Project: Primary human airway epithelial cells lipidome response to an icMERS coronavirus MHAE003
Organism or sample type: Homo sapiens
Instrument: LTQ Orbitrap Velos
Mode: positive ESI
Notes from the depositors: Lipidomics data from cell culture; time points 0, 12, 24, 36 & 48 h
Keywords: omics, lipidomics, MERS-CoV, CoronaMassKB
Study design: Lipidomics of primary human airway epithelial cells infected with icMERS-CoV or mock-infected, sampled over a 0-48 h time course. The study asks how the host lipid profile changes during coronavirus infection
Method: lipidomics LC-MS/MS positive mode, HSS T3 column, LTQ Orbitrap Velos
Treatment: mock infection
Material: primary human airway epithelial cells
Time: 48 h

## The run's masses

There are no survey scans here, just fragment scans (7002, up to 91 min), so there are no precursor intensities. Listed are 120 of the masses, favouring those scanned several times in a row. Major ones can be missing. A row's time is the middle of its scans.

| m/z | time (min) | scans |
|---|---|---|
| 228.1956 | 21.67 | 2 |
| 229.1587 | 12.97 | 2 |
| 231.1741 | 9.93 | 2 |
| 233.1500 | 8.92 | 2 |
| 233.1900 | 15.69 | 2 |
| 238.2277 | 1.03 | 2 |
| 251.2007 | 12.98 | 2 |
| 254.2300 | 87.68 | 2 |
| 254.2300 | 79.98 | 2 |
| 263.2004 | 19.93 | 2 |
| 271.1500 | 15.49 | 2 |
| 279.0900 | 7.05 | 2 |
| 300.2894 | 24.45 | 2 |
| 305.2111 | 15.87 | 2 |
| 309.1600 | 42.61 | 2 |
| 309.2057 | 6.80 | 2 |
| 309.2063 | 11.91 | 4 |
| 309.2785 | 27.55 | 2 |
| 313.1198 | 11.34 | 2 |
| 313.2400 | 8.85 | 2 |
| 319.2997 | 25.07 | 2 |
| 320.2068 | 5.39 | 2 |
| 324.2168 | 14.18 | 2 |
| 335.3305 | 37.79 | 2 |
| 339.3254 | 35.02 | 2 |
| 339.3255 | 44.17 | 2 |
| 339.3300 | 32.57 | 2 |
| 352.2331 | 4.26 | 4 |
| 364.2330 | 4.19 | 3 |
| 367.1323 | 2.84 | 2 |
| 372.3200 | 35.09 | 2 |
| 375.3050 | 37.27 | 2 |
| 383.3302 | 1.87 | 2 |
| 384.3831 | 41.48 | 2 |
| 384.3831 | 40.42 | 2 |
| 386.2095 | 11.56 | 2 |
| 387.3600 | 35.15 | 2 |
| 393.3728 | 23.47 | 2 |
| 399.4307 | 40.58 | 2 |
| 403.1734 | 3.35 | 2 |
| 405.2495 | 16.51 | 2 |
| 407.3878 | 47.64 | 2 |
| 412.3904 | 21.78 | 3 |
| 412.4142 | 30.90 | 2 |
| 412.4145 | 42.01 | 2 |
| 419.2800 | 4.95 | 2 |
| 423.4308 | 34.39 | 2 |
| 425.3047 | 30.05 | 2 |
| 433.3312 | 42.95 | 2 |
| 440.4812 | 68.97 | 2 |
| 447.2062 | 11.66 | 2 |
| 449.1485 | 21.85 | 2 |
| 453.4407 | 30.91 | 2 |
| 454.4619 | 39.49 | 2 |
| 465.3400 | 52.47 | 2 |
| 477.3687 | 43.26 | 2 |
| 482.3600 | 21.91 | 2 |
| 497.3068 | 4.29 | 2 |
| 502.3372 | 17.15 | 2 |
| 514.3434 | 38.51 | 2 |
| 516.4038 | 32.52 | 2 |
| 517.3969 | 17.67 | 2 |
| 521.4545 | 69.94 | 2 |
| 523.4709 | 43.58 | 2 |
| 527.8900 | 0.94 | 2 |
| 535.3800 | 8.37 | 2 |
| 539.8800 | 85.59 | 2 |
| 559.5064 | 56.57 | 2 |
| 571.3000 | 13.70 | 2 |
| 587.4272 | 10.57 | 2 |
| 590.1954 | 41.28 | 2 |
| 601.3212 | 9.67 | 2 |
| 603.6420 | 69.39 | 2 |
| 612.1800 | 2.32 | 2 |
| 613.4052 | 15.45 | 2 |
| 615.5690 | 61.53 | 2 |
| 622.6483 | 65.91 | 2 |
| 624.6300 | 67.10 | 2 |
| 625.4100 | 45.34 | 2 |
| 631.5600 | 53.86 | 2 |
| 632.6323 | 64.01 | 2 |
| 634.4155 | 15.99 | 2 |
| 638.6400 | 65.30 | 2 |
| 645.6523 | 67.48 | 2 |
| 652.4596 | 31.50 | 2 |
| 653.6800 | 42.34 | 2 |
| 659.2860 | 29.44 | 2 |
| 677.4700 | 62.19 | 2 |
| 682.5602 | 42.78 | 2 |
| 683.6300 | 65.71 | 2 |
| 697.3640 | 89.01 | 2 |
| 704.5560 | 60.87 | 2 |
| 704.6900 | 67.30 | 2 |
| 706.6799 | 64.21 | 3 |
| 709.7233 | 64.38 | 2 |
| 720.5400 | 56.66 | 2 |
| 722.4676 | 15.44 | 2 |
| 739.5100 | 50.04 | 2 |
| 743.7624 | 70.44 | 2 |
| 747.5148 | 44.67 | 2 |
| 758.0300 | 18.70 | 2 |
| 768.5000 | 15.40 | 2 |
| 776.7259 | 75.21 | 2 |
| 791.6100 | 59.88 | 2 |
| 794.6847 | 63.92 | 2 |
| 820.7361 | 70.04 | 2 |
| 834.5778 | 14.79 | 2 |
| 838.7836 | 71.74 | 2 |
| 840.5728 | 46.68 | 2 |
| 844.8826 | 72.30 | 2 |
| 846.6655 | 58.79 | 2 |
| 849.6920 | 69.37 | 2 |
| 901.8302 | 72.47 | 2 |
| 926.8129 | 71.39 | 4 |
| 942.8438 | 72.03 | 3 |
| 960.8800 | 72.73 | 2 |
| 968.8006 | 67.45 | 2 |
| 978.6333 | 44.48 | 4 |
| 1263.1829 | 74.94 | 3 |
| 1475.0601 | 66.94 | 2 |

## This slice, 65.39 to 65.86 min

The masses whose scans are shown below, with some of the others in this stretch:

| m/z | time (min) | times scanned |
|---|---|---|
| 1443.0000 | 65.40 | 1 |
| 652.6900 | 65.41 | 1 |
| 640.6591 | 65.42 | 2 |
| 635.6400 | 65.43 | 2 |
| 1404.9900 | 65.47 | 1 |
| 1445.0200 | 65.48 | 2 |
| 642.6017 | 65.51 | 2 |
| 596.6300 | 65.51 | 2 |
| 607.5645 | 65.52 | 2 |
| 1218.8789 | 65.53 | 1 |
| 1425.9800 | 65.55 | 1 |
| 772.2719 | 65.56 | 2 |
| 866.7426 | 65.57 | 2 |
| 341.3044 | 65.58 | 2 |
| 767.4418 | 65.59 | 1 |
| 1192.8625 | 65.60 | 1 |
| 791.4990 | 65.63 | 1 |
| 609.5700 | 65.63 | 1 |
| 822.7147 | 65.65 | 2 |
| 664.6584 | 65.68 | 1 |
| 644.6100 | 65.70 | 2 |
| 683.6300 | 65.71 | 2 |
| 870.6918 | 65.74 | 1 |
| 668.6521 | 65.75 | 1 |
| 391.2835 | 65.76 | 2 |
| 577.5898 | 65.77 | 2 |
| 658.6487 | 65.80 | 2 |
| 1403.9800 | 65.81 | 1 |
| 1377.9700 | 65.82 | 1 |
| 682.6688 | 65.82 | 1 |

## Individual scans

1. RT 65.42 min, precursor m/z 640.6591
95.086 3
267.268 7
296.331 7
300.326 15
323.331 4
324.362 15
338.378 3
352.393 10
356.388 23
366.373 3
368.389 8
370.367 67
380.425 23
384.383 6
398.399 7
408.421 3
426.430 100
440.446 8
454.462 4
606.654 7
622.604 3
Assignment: Best ion formula, uncertain: C41H86NO3+.
Peak formulas, by exact mass: 440.446 C28H58NO2+; 426.430 C27H56NO2+; 398.399 C25H52NO2+; 384.383 C24H50NO2+; 380.425 C26H54N+; 370.367 C23H48NO2+; 368.389 C24H50NO+; 356.388 C23H50NO+; 352.393 C24H50N+; 324.362 C22H46N+; 323.331 C22H43O+; 300.326 C19H42NO+; 296.331 C20H42N+; 267.268 C18H35O+

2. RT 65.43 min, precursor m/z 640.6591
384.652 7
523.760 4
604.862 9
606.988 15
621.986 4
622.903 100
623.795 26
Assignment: Best ion formula, uncertain: C41H86NO3+. This scan alone may not settle the call. Some main peaks are unassigned, so the spectrum may be mixed.

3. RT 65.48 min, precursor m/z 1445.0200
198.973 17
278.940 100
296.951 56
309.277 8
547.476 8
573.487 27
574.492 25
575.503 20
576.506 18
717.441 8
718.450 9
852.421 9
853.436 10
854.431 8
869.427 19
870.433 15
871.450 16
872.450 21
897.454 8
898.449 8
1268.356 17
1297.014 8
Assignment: Best ion formula, uncertain: C79H148NO17P2+.

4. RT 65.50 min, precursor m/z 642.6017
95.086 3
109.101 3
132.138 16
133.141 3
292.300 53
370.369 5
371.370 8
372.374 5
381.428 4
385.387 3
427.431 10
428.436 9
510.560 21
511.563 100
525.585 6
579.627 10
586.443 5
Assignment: Best ion formula, uncertain: C39H80NO5+.

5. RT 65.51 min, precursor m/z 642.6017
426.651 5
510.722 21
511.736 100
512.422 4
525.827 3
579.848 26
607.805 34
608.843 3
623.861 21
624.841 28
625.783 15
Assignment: Best ion formula, uncertain: C39H80NO5+. Some main peaks are unassigned, so the spectrum may be mixed.

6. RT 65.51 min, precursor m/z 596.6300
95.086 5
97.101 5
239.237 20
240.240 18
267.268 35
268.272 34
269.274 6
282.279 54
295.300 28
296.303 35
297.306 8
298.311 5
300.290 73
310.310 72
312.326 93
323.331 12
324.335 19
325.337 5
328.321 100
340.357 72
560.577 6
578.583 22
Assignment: Likely inorganic or metal-containing ion. This scan alone may not settle the call.

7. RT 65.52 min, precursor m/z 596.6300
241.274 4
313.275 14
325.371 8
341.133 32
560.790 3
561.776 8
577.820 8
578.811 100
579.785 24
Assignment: Likely inorganic or metal-containing ion.

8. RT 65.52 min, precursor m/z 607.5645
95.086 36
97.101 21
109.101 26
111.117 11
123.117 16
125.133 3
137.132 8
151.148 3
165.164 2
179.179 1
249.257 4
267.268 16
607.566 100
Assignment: The ion is C39H75O4+. Likely class: Glycerolipids.
Peak formulas, by exact mass: 607.566 C39H75O4+ (precursor); 267.268 C18H35O+; 249.257 C18H33+; 165.164 C12H21+; 151.148 C11H19+; 137.132 C10H17+; 125.133 C9H17+; 123.117 C9H15+; 111.117 C8H15+; 109.101 C8H13+; 97.101 C7H13+; 95.086 C7H11+

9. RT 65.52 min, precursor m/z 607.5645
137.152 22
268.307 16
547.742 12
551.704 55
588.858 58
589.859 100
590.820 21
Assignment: The ion is C39H75O4+. This scan alone may not settle the call.

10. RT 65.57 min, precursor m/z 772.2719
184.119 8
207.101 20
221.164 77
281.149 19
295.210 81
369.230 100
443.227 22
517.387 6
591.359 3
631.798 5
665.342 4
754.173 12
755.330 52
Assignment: Likely siloxane background ion. This scan alone may not settle the call.

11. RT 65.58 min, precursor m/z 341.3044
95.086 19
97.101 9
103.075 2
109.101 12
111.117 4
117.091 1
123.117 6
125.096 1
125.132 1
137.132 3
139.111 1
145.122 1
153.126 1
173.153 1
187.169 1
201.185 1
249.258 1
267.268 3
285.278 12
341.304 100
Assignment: Likely the lipid MG 18:0 (C21H42O4, [M+H-H2O]+).
Peak formulas, by exact mass: 341.304 C21H41O3+ (precursor); 285.278 C18H37O2+ loss of C3H4O; 267.268 C18H35O+ loss of C3H6O2; 249.258 C18H33+ loss of C3H8O3; 137.132 C10H17+; 125.132 C9H17+; 125.096 C8H13O+; 123.117 C9H15+; 117.091 C6H13O2+; 111.117 C8H15+; 109.101 C8H13+; 103.075 C5H11O2+; 97.101 C7H13+; 95.086 C7H11+

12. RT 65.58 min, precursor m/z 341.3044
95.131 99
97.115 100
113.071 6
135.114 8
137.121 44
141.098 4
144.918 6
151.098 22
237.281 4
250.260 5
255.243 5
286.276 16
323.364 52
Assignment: The ion is C21H41O3+. This scan alone may not settle the call. Some main peaks are unassigned, so the spectrum may be mixed.

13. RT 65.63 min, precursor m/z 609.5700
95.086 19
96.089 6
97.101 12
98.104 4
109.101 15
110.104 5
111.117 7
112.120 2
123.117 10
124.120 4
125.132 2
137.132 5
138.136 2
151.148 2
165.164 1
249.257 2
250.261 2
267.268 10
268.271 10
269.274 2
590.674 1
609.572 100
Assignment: Best ion formula, uncertain: C39H75O4+. The selected precursor is its M+2 isotope peak.

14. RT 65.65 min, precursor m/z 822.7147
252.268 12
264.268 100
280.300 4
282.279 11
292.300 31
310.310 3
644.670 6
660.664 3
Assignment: A weak lead: HexCer 44:1;O2, C50H97NO8, [M+H-H2O]+.
Peak formulas, by exact mass: 644.670 C44H86NO+; 292.300 C20H38N+; 282.279 C18H36NO+; 264.268 C18H34N+; 252.268 C17H34N+

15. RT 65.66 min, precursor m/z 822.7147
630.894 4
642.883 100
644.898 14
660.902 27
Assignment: The ion is C50H96NO7+. This scan alone may not settle the call. Some main peaks are unassigned, so the spectrum may be mixed.

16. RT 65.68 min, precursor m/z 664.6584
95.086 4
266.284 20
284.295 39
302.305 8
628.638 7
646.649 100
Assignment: A weak lead: Cer 43:1;O2, C43H85NO3, [M+H]+.
Peak formulas, by exact mass: 646.649 C43H84NO2+ loss of H2O; 628.638 C43H82NO+ loss of 2 H2O; 302.305 C18H40NO2+; 284.295 C18H38NO+; 266.284 C18H36N+; 95.086 C7H11+

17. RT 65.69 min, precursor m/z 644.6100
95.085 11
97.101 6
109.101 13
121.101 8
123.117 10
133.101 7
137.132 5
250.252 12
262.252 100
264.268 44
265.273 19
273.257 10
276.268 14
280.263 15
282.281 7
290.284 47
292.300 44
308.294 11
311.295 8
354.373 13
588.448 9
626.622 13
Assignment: By mass alone: 137.132 C10H17+, 133.101 C10H13+, 123.117 C9H15+, 121.101 C9H13+, 109.101 C8H13+, 97.101 C7H13+, 95.085 C7H11+.

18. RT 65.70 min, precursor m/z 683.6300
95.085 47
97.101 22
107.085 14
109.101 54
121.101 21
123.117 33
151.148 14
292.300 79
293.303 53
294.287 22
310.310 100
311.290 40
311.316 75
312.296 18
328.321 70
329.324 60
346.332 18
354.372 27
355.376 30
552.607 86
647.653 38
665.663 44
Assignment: Best ion formula, uncertain: C41H83N2O5+.
Peak formulas, by exact mass: 552.607 C37H78NO+; 354.372 C23H48NO+; 346.332 C20H44NO3+; 328.321 C20H42NO2+; 310.310 C20H40NO+; 292.300 C20H38N+; 151.148 C11H19+; 123.117 C9H15+; 121.101 C9H13+; 109.101 C8H13+; 107.085 C8H11+; 97.101 C7H13+; 95.085 C7H11+

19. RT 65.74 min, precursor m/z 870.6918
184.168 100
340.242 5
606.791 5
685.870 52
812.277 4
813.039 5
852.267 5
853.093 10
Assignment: Best ion formula, uncertain: C50H97NO8P+. This scan alone may not settle the call.

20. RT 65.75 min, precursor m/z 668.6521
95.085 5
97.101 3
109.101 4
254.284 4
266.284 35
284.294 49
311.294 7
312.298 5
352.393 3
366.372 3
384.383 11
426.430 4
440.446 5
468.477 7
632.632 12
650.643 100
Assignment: C42H86NO4+; most likely C42H85NO4 as [M+H]+. No structure assigned. Likely class: Sphingolipids.
Peak formulas, by exact mass: 650.643 C42H84NO3+ loss of H2O; 632.632 C42H82NO2+ loss of 2 H2O; 468.477 C30H62NO2+; 440.446 C28H58NO2+; 426.430 C27H56NO2+; 384.383 C24H50NO2+; 311.294 C20H39O2+; 284.294 C18H38NO+; 266.284 C18H36N+; 254.284 C17H36N+; 109.101 C8H13+; 95.085 C7H11+

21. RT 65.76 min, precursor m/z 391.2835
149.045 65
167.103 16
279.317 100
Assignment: Best ion formula, uncertain: C24H39O4+. Some main peaks are unassigned, so the spectrum may be mixed.

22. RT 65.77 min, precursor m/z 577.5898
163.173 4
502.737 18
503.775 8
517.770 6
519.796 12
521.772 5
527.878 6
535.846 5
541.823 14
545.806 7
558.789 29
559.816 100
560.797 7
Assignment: Best ion formula, uncertain: C39H77O2+. This scan alone may not settle the call.

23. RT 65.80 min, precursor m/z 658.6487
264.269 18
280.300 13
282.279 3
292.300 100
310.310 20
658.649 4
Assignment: The ion is C44H84NO2+. Likely class: Sphingolipids.
Peak formulas, by exact mass: 658.649 C44H84NO2+ (precursor); 310.310 C20H40NO+; 292.300 C20H38N+; 280.300 C19H38N+; 264.269 C18H34N+

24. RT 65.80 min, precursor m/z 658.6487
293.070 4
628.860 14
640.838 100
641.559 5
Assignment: The ion is C44H84NO2+. This scan alone may not settle the call. Some main peaks are unassigned, so the spectrum may be mixed.

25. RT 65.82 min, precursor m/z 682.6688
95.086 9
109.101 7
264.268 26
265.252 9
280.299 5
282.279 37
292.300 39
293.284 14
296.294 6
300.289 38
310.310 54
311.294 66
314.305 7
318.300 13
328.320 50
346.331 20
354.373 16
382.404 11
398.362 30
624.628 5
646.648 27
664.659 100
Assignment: Likely the lipid Cer 43:0;O3 (C43H87NO4, [M+H]+).
Peak formulas, by exact mass: 664.659 C43H86NO3+ loss of H2O; 646.648 C43H84NO2+ loss of 2 H2O; 624.628 C40H82NO3+ loss of C3H6O; 398.362 C24H48NO3+; 382.404 C25H52NO+; 354.373 C23H48NO+; 346.331 C20H44NO3+; 328.320 C20H42NO2+; 318.300 C18H40NO3+; 314.305 C19H40NO2+; 311.294 C20H39O2+; 310.310 C20H40NO+; 300.289 C18H38NO2+; 296.294 C19H38NO+; 293.284 C20H37O+; 292.300 C20H38N+; 282.279 C18H36NO+; 280.299 C19H38N+; 265.252 C18H33O+; 264.268 C18H34N+; 109.101 C8H13+; 95.086 C7H11+

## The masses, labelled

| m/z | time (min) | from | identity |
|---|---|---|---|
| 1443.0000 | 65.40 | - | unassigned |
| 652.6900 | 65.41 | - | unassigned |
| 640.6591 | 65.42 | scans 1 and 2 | tentatively C41H86NO3+ |
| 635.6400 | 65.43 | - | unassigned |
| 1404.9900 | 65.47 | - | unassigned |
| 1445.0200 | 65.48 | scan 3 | tentatively C79H148NO17P2+ |
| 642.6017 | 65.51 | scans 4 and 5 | tentatively C39H80NO5+ |
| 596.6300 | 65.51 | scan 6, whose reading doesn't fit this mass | unassigned |
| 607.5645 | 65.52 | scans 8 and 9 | C39H75O4+ |
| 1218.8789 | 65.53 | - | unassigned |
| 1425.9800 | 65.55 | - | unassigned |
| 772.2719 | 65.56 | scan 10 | probably a siloxane background ion |
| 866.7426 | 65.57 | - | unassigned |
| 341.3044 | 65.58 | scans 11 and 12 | likely MG 18:0, C21H42O4 [M+H-H2O]+ |
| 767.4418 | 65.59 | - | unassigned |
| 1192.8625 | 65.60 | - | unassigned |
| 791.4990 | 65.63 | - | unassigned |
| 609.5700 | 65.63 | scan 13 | perhaps an isotope peak of C39H75O4+ |
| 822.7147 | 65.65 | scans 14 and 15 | tentatively HexCer 44:1;O2, C50H97NO8 [M+H-H2O]+ |
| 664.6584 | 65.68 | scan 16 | tentatively Cer 43:1;O2, C43H85NO3 [M+H]+ |
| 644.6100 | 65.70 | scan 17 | unassigned |
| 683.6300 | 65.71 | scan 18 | tentatively C41H83N2O5+ |
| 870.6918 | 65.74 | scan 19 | tentatively C50H97NO8P+ |
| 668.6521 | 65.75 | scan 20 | probably C42H85NO4 [M+H]+ |
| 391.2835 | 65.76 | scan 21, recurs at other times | tentatively C24H39O4+ (the spectrum may be mixed) (perhaps background, or a peak's tail) |
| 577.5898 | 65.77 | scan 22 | tentatively C39H77O2+ |
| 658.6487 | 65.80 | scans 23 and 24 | C44H84NO2+ |
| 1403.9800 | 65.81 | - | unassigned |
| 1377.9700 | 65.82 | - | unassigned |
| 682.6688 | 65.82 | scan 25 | likely Cer 43:0;O3, C43H87NO4 [M+H]+ |